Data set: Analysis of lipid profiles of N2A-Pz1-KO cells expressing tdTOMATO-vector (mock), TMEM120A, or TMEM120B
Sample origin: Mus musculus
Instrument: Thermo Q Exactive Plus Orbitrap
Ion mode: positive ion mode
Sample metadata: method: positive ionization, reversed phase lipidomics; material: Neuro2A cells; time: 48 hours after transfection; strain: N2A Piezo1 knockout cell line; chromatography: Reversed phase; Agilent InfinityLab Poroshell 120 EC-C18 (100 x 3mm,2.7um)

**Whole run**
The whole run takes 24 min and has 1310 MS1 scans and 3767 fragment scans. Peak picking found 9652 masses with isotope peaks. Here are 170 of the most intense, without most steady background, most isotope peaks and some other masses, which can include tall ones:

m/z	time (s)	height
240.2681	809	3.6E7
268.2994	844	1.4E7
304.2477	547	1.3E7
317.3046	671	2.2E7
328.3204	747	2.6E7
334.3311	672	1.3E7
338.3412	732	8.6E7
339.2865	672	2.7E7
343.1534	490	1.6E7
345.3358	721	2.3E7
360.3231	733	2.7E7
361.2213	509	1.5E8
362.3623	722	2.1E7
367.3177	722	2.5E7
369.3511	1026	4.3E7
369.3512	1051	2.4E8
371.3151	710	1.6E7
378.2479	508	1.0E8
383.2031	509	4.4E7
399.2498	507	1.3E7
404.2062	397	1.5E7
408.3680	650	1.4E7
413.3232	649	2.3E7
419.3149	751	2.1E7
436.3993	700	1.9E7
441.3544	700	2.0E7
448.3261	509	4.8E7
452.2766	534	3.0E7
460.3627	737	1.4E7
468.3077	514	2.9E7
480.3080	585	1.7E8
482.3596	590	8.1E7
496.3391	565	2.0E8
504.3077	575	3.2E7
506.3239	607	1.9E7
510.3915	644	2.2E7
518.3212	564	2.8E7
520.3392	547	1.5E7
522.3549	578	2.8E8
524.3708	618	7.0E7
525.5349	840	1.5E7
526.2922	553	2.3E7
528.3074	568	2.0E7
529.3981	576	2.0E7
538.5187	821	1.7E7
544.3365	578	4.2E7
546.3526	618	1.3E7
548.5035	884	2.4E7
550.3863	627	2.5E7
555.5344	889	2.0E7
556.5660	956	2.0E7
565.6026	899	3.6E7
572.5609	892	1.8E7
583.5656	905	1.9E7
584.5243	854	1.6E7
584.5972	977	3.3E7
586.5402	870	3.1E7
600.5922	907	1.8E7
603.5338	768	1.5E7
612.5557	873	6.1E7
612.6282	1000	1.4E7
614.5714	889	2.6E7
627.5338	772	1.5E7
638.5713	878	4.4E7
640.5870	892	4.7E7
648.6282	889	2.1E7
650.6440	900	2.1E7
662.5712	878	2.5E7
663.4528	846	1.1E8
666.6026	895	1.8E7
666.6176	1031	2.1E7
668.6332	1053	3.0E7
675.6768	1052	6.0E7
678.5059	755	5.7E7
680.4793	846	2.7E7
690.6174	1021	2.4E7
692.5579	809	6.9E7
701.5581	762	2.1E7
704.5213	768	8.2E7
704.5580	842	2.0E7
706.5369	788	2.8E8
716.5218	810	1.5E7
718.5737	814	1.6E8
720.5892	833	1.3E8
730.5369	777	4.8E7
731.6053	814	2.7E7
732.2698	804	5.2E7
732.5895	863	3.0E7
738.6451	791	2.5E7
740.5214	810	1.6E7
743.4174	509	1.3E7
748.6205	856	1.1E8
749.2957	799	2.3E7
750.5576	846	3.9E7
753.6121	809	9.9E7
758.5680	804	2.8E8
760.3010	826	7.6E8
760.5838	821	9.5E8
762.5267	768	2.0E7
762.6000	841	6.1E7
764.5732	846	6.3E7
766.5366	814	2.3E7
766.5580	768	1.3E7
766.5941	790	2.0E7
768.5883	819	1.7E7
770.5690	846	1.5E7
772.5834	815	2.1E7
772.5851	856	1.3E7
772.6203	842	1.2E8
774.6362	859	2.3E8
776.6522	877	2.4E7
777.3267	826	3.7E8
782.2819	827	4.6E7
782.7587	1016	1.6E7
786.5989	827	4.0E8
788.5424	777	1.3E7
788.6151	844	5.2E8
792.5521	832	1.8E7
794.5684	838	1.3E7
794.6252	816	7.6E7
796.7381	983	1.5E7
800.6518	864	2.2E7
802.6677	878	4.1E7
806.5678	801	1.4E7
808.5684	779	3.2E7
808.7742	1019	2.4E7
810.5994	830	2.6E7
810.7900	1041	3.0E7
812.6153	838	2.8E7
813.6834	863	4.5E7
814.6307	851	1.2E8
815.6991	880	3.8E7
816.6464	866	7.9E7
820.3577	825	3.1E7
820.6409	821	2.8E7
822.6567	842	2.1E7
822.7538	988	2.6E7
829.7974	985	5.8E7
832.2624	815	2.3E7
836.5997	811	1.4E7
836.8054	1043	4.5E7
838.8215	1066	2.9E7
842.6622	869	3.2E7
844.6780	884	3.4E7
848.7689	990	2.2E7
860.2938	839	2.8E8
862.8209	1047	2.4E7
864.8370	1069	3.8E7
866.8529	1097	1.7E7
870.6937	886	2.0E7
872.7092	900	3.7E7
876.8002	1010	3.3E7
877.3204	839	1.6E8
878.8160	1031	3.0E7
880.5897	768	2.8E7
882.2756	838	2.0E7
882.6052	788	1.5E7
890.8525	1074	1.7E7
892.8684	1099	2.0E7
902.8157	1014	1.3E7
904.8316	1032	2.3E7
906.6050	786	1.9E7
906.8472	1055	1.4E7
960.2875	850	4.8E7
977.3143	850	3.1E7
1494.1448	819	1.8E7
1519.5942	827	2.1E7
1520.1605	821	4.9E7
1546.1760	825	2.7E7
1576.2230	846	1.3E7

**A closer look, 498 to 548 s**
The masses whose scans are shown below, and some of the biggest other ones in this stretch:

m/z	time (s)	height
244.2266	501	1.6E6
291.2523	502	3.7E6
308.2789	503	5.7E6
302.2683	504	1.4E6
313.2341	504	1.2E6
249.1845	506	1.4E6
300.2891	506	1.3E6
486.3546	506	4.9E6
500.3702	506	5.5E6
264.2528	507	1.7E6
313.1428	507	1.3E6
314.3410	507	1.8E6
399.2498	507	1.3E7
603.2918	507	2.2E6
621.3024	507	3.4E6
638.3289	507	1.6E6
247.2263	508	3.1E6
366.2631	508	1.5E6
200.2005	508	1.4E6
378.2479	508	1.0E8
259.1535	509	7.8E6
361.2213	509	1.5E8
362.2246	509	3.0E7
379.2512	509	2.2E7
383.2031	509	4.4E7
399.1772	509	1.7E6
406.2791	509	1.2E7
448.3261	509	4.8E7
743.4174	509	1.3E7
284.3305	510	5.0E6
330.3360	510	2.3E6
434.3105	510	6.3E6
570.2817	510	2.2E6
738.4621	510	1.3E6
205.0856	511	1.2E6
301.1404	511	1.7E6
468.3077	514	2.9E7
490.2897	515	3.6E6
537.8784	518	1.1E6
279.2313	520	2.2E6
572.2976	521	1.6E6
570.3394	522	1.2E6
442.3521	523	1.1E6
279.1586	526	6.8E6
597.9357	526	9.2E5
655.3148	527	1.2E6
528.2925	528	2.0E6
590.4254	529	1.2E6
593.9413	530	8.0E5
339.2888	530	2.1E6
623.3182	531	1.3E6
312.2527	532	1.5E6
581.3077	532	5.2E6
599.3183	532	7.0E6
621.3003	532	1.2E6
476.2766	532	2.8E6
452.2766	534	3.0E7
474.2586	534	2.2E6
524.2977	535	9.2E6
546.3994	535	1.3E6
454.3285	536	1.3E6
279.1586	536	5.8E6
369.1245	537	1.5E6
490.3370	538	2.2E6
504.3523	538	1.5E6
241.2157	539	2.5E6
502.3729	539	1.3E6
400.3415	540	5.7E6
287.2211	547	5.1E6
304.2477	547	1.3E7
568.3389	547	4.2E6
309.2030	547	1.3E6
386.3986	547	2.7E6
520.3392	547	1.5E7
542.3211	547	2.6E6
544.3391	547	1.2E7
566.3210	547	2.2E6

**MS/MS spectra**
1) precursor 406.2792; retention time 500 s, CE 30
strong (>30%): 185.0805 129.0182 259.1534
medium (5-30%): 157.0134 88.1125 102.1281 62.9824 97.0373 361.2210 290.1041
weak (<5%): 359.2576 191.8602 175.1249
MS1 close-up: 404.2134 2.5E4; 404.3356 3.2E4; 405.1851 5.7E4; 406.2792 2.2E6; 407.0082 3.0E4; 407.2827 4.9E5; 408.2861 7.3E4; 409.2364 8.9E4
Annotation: Likely formula C20H36O7 ([M+NH4]+, ion C20H40NO7+). Class: Carboxylic acids and derivatives.
Peaks: m/z 185.0805 C9H13O4+ | m/z 157.0134 C6H5O5+ | m/z 129.0182 C5H5O4+
Chance of each structure for C20H36O7 [M+NH4]+: CCCCCCOC(=O)C(O)(CC(=O)OCCCC)CC(=O)OCCCC (28%) | CCCCCCOC(=O)CC(O)(CC(=O)OCCCC)C(=O)OCCCC (in silico) (15%) | tributyl 2-ethoxypropane-1,2,3-tricarboxylate, CCCCOC(=O)CC(CC(=O)OCCCC)(OCC)C(=O)OCCCC (4%) | not listed (53%)

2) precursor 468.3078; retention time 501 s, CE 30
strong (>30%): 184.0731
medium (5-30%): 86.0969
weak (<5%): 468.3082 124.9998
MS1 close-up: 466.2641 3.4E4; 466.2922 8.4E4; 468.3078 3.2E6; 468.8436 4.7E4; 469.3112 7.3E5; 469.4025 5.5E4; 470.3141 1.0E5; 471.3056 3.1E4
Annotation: Ion formula C22H47NO7P+; adduct and structure open. Class: Glycerophospholipids.
Peaks: m/z 468.3082 C22H47NO7P+ (precursor) | m/z 184.0731 C5H15NO4P+ | m/z 86.0969 C5H12N+

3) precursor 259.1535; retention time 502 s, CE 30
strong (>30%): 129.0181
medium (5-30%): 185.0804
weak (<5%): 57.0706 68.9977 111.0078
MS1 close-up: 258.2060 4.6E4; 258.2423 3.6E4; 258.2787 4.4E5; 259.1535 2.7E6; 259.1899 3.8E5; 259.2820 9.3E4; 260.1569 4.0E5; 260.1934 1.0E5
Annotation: Likely formula C13H22O5 ([M+H]+, ion C13H23O5+). Class: Keto acids and derivatives.
Peaks: m/z 185.0804 C9H13O4+ (C4H10O lost) | m/z 129.0181 C5H5O4+ | m/z 57.0706 C4H9+
Chance of each structure for C13H22O5 [M+H]+: bis(2-methylpropyl) 3-oxopentanedioate, CC(C)COC(=O)CC(=O)CC(=O)OCC(C)C (13%) | dibutyl 3-oxopentanedioate, CCCCOC(=O)CC(=O)CC(=O)OCCCC (8%) | dibutyl 2-acetylpropanedioate, CCCCOC(=O)C(C(C)=O)C(=O)OCCCC (6%) | bis(2-methylpropyl) 2-acetylpropanedioate, CC(=O)C(C(=O)OCC(C)C)C(=O)OCC(C)C (5%) | not listed (68%)

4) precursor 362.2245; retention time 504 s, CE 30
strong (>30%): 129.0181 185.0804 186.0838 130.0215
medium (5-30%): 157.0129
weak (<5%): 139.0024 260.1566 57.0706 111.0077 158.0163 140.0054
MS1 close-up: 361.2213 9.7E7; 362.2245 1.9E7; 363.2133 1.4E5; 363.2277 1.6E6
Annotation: [M+H]+ of C18H32O7, probably Tributyl citrate, CCCCOC(=O)CC(O)(CC(=O)OCCCC)C(=O)OCCCC. The selected precursor is its M+1 isotope peak.

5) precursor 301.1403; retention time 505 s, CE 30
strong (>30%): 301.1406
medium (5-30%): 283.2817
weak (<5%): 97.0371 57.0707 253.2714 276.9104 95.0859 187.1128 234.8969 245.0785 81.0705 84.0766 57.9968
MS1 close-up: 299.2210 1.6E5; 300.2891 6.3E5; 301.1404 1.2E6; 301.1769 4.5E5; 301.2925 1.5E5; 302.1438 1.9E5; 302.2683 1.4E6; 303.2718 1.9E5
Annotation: Ion formula C16H22NaO4+; adduct and structure open. This ion alone may not settle the call.

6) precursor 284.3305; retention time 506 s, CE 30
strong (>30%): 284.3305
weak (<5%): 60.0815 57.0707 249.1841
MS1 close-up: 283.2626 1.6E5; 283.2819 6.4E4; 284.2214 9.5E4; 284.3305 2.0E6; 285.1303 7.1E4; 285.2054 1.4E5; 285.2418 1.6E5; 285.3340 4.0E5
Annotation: Ion formula C19H42N+; adduct and structure open. Class: Organonitrogen compounds.
Peaks: m/z 284.3305 C19H42N+ (precursor) | m/z 60.0815 C3H10N+ | m/z 57.0707 C4H9+

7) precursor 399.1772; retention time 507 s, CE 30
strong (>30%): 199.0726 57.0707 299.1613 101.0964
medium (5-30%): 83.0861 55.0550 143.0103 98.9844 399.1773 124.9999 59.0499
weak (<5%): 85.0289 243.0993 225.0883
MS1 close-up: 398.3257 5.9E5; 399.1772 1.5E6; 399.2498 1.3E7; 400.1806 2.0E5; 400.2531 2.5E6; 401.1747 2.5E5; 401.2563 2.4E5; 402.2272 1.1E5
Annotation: Best ion formula, uncertain: C18H32KO7+. This ion alone may not settle the call. The spectrum may be mixed.
Peaks: m/z 399.1773 C18H32KO7+ (precursor) | m/z 143.0103 C4H8KO3+ | m/z 124.9999 C4H6KO2+ | m/z 101.0964 C6H13O+ | m/z 98.9844 C2H4KO2+ | m/z 83.0861 C6H11+ | m/z 59.0499 C3H7O+ | m/z 57.0707 C4H9+ | m/z 55.0550 C4H7+

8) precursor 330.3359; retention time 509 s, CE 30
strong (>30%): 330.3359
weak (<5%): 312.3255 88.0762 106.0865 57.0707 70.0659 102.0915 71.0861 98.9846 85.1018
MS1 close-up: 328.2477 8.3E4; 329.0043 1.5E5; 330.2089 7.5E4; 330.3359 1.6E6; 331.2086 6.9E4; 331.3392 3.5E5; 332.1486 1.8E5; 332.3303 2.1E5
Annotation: Ion formula C20H44NO2+; adduct and structure open.
Peaks: m/z 330.3359 C20H44NO2+ (precursor) | m/z 85.1018 C6H13+ | m/z 71.0861 C5H11+ | m/z 57.0707 C4H9+

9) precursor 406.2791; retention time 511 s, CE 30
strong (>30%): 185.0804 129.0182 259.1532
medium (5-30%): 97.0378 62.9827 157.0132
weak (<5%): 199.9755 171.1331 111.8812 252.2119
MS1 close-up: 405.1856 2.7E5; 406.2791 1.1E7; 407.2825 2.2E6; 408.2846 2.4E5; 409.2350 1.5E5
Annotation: Best ion formula, uncertain: C20H40NO7+. This spectrum alone may not be enough to confirm it.
Peaks: m/z 185.0804 C9H13O4+ | m/z 157.0132 C6H5O5+ | m/z 129.0182 C5H5O4+
Chance of each structure for C20H36O7 [M+NH4]+: CCCCCCOC(=O)C(O)(CC(=O)OCCCC)CC(=O)OCCCC (11%) | CCCCCCOC(=O)CC(O)(CC(=O)OCCCC)C(=O)OCCCC (in silico) (6%) | not listed (83%)

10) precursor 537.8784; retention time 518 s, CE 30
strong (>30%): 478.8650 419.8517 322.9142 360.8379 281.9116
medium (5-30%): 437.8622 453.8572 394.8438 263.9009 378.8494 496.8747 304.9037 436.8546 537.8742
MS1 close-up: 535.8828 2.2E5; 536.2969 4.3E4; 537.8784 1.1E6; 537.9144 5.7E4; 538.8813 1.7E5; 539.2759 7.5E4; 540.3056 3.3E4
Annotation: Reads as inorganic or metal-containing ion.

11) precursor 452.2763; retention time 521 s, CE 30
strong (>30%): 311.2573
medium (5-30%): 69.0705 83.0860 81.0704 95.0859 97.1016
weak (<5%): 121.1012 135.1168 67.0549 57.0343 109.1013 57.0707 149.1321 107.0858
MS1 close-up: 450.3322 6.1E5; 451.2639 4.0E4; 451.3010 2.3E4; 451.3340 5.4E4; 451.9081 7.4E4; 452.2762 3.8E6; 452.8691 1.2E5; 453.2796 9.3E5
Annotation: LPE 16:1, C21H42NO7P, [M+H]+; lysophosphatidylethanolamine by its class-specific fragments.
Peaks: m/z 135.1168 C10H15+ | m/z 121.1012 C9H13+ | m/z 97.1016 C7H13+ | m/z 95.0859 C7H11+ | m/z 83.0860 C6H11+ | m/z 81.0704 C6H9+ | m/z 69.0705 C5H9+

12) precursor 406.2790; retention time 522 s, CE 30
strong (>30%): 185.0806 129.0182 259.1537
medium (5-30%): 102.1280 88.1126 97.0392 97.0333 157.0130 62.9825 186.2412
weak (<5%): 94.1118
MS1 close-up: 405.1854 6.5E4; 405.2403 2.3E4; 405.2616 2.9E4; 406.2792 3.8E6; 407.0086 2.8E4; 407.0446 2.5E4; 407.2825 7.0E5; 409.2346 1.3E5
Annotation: Ion formula C20H40NO7+; adduct and structure open. Class: Carboxylic acids and derivatives.
Peaks: m/z 259.1537 C13H23O5+ | m/z 185.0806 C9H13O4+ | m/z 157.0130 C6H5O5+ | m/z 129.0182 C5H5O4+

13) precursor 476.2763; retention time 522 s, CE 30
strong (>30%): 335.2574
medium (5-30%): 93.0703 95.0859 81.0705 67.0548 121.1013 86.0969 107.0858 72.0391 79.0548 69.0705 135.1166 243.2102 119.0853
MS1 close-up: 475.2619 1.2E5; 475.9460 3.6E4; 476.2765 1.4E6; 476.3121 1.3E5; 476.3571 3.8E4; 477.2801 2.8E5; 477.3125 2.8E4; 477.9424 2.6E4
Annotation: Fragments are those of a lysophosphatidylethanolamine. Mass fits LPE 18:3, C23H42NO7P, as [M+H]+.
Peaks: m/z 135.1166 C10H15+ | m/z 121.1013 C9H13+ | m/z 119.0853 C9H11+ | m/z 107.0858 C8H11+ | m/z 95.0859 C7H11+ | m/z 93.0703 C7H9+ | m/z 81.0705 C6H9+ | m/z 79.0548 C6H7+ | m/z 69.0705 C5H9+ | m/z 67.0548 C5H7+

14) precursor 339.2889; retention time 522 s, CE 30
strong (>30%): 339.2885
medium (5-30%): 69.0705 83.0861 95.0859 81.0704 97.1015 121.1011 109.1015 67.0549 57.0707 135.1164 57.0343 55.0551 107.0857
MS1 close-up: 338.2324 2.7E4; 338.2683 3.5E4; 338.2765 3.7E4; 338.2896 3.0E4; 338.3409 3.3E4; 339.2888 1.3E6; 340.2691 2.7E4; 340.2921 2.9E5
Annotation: Ion formula C21H39O3+; adduct and structure open. Class: Glycerolipids. Possibly formed in the source.
Peaks: m/z 339.2885 C21H39O3+ (precursor) | m/z 135.1164 C10H15+ | m/z 121.1011 C9H13+ | m/z 109.1015 C8H13+ | m/z 107.0857 C8H11+ | m/z 97.1015 C7H13+ | m/z 95.0859 C7H11+ | m/z 83.0861 C6H11+ | m/z 81.0704 C6H9+ | m/z 69.0705 C5H9+ | m/z 67.0549 C5H7+ | m/z 57.0707 C4H9+ | m/z 57.0343 C3H5O+ | m/z 55.0551 C4H7+

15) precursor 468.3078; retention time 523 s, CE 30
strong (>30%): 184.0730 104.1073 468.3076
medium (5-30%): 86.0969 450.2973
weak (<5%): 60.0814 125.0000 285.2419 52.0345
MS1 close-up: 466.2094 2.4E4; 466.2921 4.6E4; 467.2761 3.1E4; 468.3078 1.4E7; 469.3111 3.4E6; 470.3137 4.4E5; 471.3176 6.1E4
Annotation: Level 3: LPC 14:0 | C22H46NO7P | [M+H]+. Branching and the place of the chain on the backbone are not determined.
Peaks: m/z 468.3076 C22H47NO7P+ (precursor) | m/z 184.0730 C5H15NO4P+ | m/z 125.0000 C2H6O4P+ | m/z 104.1073 C5H14NO+ | m/z 86.0969 C5H12N+ | m/z 60.0814 C3H10N+

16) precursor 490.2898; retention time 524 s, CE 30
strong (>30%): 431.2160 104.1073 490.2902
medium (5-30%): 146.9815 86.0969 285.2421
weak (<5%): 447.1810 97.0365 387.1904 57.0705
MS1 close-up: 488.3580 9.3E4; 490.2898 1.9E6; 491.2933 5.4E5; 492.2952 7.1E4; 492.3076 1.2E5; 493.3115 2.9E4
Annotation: Elutes with scan 15, and together they fit one molecule, C22H46NO7P, as [M+H]+ there and [M+Na]+ here. Lipid LPC 14:0 (C22H46NO7P, [M+Na]+), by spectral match. (lysophosphatidylcholine).
Peaks: m/z 490.2902 C22H46NNaO7P+ (precursor) | m/z 146.9815 C2H5NaO4P+ | m/z 104.1073 C5H14NO+ | m/z 86.0969 C5H12N+

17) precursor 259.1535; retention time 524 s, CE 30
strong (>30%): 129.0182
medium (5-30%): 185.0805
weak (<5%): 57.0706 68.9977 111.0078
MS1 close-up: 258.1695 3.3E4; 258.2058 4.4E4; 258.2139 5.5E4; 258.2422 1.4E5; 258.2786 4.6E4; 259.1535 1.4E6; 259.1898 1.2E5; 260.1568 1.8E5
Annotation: Elutes with scan 12, whose fragments include this mass, so it may be a piece broken off in the ion source. From this scan alone: Likely formula C13H22O5 ([M+H]+, ion C13H23O5+). Class: Keto acids and derivatives.
Peaks: m/z 185.0805 C9H13O4+ (C4H10O lost) | m/z 129.0182 C5H5O4+ | m/z 57.0706 C4H9+
Chance of each structure for C13H22O5 [M+H]+: bis(2-methylpropyl) 3-oxopentanedioate, CC(C)COC(=O)CC(=O)CC(=O)OCC(C)C (13%) | dibutyl 3-oxopentanedioate, CCCCOC(=O)CC(=O)CC(=O)OCCCC (8%) | dibutyl 2-acetylpropanedioate, CCCCOC(=O)C(C(C)=O)C(=O)OCCCC (6%) | bis(2-methylpropyl) 2-acetylpropanedioate, CC(=O)C(C(=O)OCC(C)C)C(=O)OCC(C)C (5%) | not listed (68%)

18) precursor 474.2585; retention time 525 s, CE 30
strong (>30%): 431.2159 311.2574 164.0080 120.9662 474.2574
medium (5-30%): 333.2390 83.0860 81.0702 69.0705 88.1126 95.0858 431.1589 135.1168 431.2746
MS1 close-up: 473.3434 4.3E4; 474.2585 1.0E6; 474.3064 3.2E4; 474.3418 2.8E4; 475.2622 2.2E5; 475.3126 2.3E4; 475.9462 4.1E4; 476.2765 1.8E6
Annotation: Appears at about the same time as scan 11, and the two masses fit one molecule, C21H42NO7P, as [M+H]+ there and [M+Na]+ here. Without that clue: Low-mass fragments fit 135.1168 C10H15+, 95.0858 C7H11+, 88.1126 C5H14N+, 83.0860 C6H11+, 81.0702 C6H9+, 69.0705 C5H9+.

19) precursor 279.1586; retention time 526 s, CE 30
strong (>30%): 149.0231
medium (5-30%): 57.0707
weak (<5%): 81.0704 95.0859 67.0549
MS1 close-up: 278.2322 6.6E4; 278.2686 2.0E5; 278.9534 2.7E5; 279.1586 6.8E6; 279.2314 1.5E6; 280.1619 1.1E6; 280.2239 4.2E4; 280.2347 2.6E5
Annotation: Tentatively Dibutyl phthalate, CCCCOC(=O)c1ccccc1C(=O)OCCCC or a related isomer (C16H22O4, [M+H]+). Class: Benzene and substituted derivatives.
Peaks: m/z 149.0231 C8H5O3+ | m/z 95.0859 C7H11+ | m/z 81.0704 C6H9+ | m/z 57.0707 C4H9+

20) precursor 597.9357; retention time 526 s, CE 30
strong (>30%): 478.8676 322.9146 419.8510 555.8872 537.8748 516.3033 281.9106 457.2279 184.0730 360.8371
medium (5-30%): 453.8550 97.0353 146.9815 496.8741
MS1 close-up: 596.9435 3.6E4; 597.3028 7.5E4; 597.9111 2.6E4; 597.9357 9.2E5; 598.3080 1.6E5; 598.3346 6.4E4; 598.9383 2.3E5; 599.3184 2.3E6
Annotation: Reads as inorganic or metal-containing ion.

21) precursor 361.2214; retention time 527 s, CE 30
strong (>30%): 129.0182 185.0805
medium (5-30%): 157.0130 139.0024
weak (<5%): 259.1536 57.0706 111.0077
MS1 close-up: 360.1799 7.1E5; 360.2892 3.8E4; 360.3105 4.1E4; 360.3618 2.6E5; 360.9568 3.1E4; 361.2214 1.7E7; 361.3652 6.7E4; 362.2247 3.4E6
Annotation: This mass peaks at the same time as that of scan 7, and the two masses fit one molecule, C18H32O7, as [M+K]+ there and [M+H]+ here. C18H32O7, seen as [M+H]+. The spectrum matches Tributyl citrate, CCCCOC(=O)CC(O)(CC(=O)OCCCC)C(=O)OCCCC (MSI level 2). (Organic acids and derivatives > Carboxylic acids and derivatives).
Peaks: m/z 185.0805 C9H13O4+ | m/z 157.0130 C6H5O5+ | m/z 129.0182 C5H5O4+ | m/z 111.0077 C5H3O3+ | m/z 57.0706 C4H9+ (piece *CCCC)

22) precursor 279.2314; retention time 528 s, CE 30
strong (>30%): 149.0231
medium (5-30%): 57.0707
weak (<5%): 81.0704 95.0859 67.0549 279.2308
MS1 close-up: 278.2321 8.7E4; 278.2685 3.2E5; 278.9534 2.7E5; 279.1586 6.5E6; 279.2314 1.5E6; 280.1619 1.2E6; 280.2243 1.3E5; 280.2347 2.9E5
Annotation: Ion formula C18H31O2+; adduct and structure open. Much of the strong signal is not assigned to this ion. The spectrum may be mixed.

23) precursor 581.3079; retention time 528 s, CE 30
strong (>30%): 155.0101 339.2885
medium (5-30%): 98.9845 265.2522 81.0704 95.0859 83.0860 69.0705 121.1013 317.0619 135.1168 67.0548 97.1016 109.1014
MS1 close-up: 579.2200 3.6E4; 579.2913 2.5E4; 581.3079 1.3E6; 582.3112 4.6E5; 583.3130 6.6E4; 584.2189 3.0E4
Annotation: Tentatively the lipid LPI 18:1 (C27H51O12P, [M+H-H2O]+).
Peaks: m/z 155.0101 C3H8O5P+ | m/z 135.1168 C10H15+ | m/z 121.1013 C9H13+ | m/z 109.1014 C8H13+ | m/z 98.9845 H4O4P+ | m/z 97.1016 C7H13+ | m/z 95.0859 C7H11+ | m/z 83.0860 C6H11+ | m/z 81.0704 C6H9+ | m/z 69.0705 C5H9+ | m/z 67.0548 C5H7+

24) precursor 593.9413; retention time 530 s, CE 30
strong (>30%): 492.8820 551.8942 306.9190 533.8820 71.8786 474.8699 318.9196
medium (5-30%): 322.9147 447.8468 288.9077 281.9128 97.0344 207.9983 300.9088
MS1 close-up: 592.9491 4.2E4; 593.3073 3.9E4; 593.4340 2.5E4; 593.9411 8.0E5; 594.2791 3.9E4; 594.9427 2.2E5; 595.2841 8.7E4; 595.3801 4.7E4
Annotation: Reads as inorganic or metal-containing ion.

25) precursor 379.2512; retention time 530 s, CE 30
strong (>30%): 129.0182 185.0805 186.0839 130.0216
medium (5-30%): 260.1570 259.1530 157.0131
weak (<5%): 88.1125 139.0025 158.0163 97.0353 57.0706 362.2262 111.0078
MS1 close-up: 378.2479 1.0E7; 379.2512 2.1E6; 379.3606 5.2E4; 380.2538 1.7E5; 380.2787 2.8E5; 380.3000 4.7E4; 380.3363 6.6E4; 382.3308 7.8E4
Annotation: [M+NH4]+ of C18H32O7, probably Tributyl citrate, CCCCOC(=O)CC(O)(CC(=O)OCCCC)C(=O)OCCCC. The selected precursor is its M+1 isotope peak.

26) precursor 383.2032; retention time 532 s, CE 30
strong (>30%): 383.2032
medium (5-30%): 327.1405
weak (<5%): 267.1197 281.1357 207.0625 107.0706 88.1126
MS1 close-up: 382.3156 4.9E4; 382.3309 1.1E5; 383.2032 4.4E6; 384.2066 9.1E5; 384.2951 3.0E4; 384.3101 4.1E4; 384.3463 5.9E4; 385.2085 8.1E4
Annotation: Appears at about the same time as scan 21, and the two masses fit one molecule, C18H32O7, as [M+H]+ there and [M+Na]+ here. The ion is then C18H32NaO7+.

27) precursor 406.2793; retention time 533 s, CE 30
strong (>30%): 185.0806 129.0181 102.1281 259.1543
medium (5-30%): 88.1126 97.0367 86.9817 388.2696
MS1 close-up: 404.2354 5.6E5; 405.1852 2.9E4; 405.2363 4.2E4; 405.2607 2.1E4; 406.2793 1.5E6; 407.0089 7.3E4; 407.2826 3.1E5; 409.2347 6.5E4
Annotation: Ion formula C20H40NO7+; adduct and structure open. Class: Carboxylic acids and derivatives.
Peaks: m/z 388.2696 C20H38NO6+ (H2O lost) | m/z 259.1543 C13H23O5+ | m/z 185.0806 C9H13O4+ | m/z 129.0181 C5H5O4+

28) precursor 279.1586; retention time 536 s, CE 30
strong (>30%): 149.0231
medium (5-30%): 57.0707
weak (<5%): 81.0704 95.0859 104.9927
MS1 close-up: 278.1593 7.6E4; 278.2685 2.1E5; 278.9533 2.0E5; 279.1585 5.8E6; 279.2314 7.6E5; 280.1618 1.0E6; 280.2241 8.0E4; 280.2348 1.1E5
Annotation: Tentatively Dibutyl phthalate, CCCCOC(=O)c1ccccc1C(=O)OCCCC or a related isomer (C16H22O4, [M+H]+). Class: Benzene and substituted derivatives.
Peaks: m/z 149.0231 C8H5O3+ | m/z 57.0707 C4H9+

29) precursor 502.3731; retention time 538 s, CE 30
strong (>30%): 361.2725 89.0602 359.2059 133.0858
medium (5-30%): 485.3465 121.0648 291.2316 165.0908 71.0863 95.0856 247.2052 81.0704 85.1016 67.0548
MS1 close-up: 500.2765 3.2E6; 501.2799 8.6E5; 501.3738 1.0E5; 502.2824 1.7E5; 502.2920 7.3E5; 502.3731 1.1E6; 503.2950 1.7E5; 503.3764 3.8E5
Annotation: Ion formula C27H52NO7+; adduct and structure open.

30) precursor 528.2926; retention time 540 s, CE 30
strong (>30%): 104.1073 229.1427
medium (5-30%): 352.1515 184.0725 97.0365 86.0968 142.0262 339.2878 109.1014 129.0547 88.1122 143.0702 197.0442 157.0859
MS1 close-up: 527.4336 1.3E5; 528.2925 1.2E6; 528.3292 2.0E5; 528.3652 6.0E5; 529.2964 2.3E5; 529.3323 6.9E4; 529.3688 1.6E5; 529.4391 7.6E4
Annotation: Low-mass fragments fit 157.0859 C8H13O3+, 129.0547 C6H9O3+, 109.1014 C8H13+, 104.1073 C5H14NO+, 88.1122 C5H14N+, 86.0968 C5H12N+.

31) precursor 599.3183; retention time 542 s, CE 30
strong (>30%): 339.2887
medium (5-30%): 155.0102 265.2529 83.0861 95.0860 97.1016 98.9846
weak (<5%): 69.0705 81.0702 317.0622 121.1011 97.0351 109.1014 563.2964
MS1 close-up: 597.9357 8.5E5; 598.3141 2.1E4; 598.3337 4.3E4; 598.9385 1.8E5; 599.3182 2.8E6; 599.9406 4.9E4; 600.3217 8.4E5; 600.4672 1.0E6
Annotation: This mass peaks at the same time as that of scan 23, and together they fit one molecule, C27H51O12P, as [M+H-H2O]+ there and [M+H]+ here. The ion is then C27H52O12P+.

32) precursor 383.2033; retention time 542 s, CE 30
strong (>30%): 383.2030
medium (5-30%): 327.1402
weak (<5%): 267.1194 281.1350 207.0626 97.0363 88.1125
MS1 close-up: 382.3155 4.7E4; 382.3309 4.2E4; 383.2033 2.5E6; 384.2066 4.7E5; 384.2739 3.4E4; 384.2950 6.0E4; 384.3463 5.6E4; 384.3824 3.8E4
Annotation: This mass peaks at the same time as that of scan 21, and the two masses fit one molecule, C18H32O7, as [M+H]+ there and [M+Na]+ here. That would make the ion C18H32NaO7+.

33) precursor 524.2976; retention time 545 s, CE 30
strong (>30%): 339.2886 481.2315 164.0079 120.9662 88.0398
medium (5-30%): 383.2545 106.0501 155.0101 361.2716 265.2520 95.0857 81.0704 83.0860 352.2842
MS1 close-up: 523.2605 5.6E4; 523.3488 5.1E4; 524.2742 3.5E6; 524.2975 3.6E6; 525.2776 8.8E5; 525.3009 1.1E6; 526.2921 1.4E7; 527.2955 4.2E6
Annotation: Ion formula C24H47NO9P+; adduct and structure open.

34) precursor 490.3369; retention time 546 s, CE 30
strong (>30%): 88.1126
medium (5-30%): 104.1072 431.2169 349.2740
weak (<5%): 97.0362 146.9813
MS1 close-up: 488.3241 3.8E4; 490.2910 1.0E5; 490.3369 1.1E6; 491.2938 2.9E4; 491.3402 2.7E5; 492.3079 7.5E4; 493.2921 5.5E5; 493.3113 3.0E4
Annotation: Formula candidates: C25H48NO8+ 0.85. Assuming C25H48NO8+: fragment formulas: 349.2740 C22H37O3+, 104.1072 C5H14NO+, 88.1126 C5H14N+.

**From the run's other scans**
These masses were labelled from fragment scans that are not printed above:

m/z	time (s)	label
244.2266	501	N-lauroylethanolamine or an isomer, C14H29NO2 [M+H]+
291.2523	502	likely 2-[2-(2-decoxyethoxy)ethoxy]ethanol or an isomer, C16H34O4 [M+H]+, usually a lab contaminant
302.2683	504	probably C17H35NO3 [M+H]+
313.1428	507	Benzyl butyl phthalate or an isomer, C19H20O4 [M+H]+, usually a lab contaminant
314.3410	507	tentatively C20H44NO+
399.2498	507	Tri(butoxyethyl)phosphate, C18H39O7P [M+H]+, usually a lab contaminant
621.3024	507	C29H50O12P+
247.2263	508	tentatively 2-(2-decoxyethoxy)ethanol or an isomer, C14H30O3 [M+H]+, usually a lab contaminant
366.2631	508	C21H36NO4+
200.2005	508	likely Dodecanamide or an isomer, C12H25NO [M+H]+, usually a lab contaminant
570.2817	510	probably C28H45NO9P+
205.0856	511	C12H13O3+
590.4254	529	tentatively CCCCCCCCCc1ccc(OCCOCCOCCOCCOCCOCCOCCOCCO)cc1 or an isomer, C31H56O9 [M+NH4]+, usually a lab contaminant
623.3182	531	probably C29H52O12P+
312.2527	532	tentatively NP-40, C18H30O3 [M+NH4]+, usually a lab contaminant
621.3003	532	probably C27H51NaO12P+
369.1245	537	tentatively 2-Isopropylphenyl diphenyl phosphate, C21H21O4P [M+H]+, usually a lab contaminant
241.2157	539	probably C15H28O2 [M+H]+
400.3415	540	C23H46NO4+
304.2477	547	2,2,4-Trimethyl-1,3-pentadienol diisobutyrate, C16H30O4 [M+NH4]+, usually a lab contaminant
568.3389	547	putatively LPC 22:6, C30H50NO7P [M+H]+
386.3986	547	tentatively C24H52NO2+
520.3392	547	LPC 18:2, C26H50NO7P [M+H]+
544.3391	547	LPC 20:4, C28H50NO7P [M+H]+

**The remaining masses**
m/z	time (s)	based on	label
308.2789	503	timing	probably [M+NH4]+ of the molecule that gives 291.2523 (likely 2-[2-(2-decoxyethoxy)ethoxy]ethanol or an isomer), usually a lab contaminant
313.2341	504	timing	probably [M+Na]+ of the molecule that gives 291.2523 (likely 2-[2-(2-decoxyethoxy)ethoxy]ethanol or an isomer), usually a lab contaminant
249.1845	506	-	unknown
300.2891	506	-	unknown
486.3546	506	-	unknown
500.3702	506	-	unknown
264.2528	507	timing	probably [M+NH4]+ of the molecule that gives 247.2263 (tentatively 2-(2-decoxyethoxy)ethanol or an isomer), usually a lab contaminant
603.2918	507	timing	probably [M+H-H2O]+ of the molecule that gives 621.3024 (C29H49O12P)
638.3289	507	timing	probably [M+NH4]+ of the molecule that gives 621.3024 (C29H49O12P)
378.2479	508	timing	probably [M+NH4]+ of the molecule that gives 361.2213 (putatively Tributyl citrate), usually a lab contaminant
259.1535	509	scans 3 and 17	probably C13H22O5 [M+H]+
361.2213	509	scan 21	putatively Tributyl citrate, C18H32O7 [M+H]+, usually a lab contaminant
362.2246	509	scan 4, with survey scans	probably an isotope peak of 361.2213
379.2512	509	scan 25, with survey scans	probably an isotope peak of 378.2479
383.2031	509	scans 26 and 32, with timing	probably [M+Na]+ of the molecule that gives 361.2213 (putatively Tributyl citrate), usually a lab contaminant
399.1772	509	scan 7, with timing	probably [M+K]+ of the molecule that gives 361.2213 (putatively Tributyl citrate), usually a lab contaminant
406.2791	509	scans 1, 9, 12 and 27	probably C20H36O7 [M+NH4]+
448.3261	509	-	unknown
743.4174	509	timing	probably [2M+Na]+ of the molecule that gives 361.2213 (putatively Tributyl citrate), usually a lab contaminant
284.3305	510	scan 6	C19H42N+
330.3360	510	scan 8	C20H44NO2+
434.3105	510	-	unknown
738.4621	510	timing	probably [2M+NH4]+ of the molecule that gives 361.2213 (putatively Tributyl citrate), usually a lab contaminant
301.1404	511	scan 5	probably C16H22NaO4+
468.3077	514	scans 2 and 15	LPC 14:0, C22H46NO7P [M+H]+
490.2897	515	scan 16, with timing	probably [M+Na]+ of the molecule that gives 468.3077 (LPC 14:0)
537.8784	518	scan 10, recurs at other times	probably an inorganic or metal-containing ion (perhaps background, or a peak's tail)
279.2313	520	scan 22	probably C18H31O2+ (the spectrum may be mixed)
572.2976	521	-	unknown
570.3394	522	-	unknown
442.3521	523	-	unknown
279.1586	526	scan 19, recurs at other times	tentatively Dibutyl phthalate or an isomer, C16H22O4 [M+H]+, usually a lab contaminant (perhaps background, or a peak's tail)
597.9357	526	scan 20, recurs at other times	probably an inorganic or metal-containing ion (perhaps background, or a peak's tail)
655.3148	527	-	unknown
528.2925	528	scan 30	unknown
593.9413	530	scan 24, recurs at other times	probably an inorganic or metal-containing ion (perhaps background, or a peak's tail)
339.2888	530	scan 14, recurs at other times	C21H39O3+ (perhaps background, or a peak's tail)
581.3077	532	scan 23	tentatively LPI 18:1, C27H51O12P [M+H-H2O]+
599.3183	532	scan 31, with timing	probably [M+H]+ of the molecule that gives 581.3077 (tentatively LPI 18:1)
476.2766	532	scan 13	LPE 18:3, C23H42NO7P [M+H]+
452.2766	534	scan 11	LPE 16:1, C21H42NO7P [M+H]+
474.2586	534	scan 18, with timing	probably [M+Na]+ of the molecule that gives 452.2766 (LPE 16:1)
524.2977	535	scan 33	probably C24H47NO9P+
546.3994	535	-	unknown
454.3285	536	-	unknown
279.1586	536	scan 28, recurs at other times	tentatively Dibutyl phthalate or an isomer, C16H22O4 [M+H]+, usually a lab contaminant (perhaps background, or a peak's tail)
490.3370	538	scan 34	unknown
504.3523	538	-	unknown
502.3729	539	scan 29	probably C27H52NO7+
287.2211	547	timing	probably [M+H]+ of the molecule that gives 304.2477 (C16H30O4), usually a lab contaminant
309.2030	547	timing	probably [M+Na]+ of the molecule that gives 304.2477 (C16H30O4), usually a lab contaminant
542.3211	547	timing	probably [M+Na]+ of the molecule that gives 520.3392 (LPC 18:2)
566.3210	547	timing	probably [M+Na]+ of the molecule that gives 544.3391 (LPC 20:4)

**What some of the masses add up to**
- At 502 s, 3 masses probably come from one molecule, likely 2-[2-(2-decoxyethoxy)ethoxy]ethanol or an isomer (C16H34O4), usually a lab contaminant: 291.2523 [M+H]+, 313.2341 [M+Na]+ and 308.2789 [M+NH4]+.
- At 507 s, 3 masses probably come from one molecule, C29H49O12P: 621.3024 [M+H]+, 638.3289 [M+NH4]+ and 603.2918 [M+H-H2O]+.
- At 508 s, 2 masses probably come from one molecule, tentatively 2-(2-decoxyethoxy)ethanol or an isomer (C14H30O3), usually a lab contaminant: 247.2263 [M+H]+ and 264.2528 [M+NH4]+.
- At 509 s, 6 masses probably come from one molecule, putatively Tributyl citrate (C18H32O7), usually a lab contaminant: 361.2213 [M+H]+, 383.2031 [M+Na]+, 378.2479 [M+NH4]+, 399.1772 [M+K]+, 743.4174 [2M+Na]+ and 738.4621 [2M+NH4]+.
- At 514 s, 2 masses probably come from one molecule, LPC 14:0 (C22H46NO7P): 468.3077 [M+H]+ and 490.2897 [M+Na]+.
- At 532 s, 2 masses probably come from one molecule, tentatively LPI 18:1 (C27H51O12P): 581.3077 [M+H-H2O]+ and 599.3183 [M+H]+.
- At 534 s, 2 masses probably come from one molecule, LPE 16:1 (C21H42NO7P): 452.2766 [M+H]+ and 474.2586 [M+Na]+.
- At 547 s, 3 masses probably come from one molecule, 2,2,4-Trimethyl-1,3-pentadienol diisobutyrate (C16H30O4), usually a lab contaminant: 304.2477 [M+NH4]+, 287.2211 [M+H]+ and 309.2030 [M+Na]+.
- At 547 s, 2 masses probably come from one molecule, LPC 18:2 (C26H50NO7P): 520.3392 [M+H]+ and 542.3211 [M+Na]+.
- At 547 s, 2 masses probably come from one molecule, LPC 20:4 (C28H50NO7P): 544.3391 [M+H]+ and 566.3210 [M+Na]+.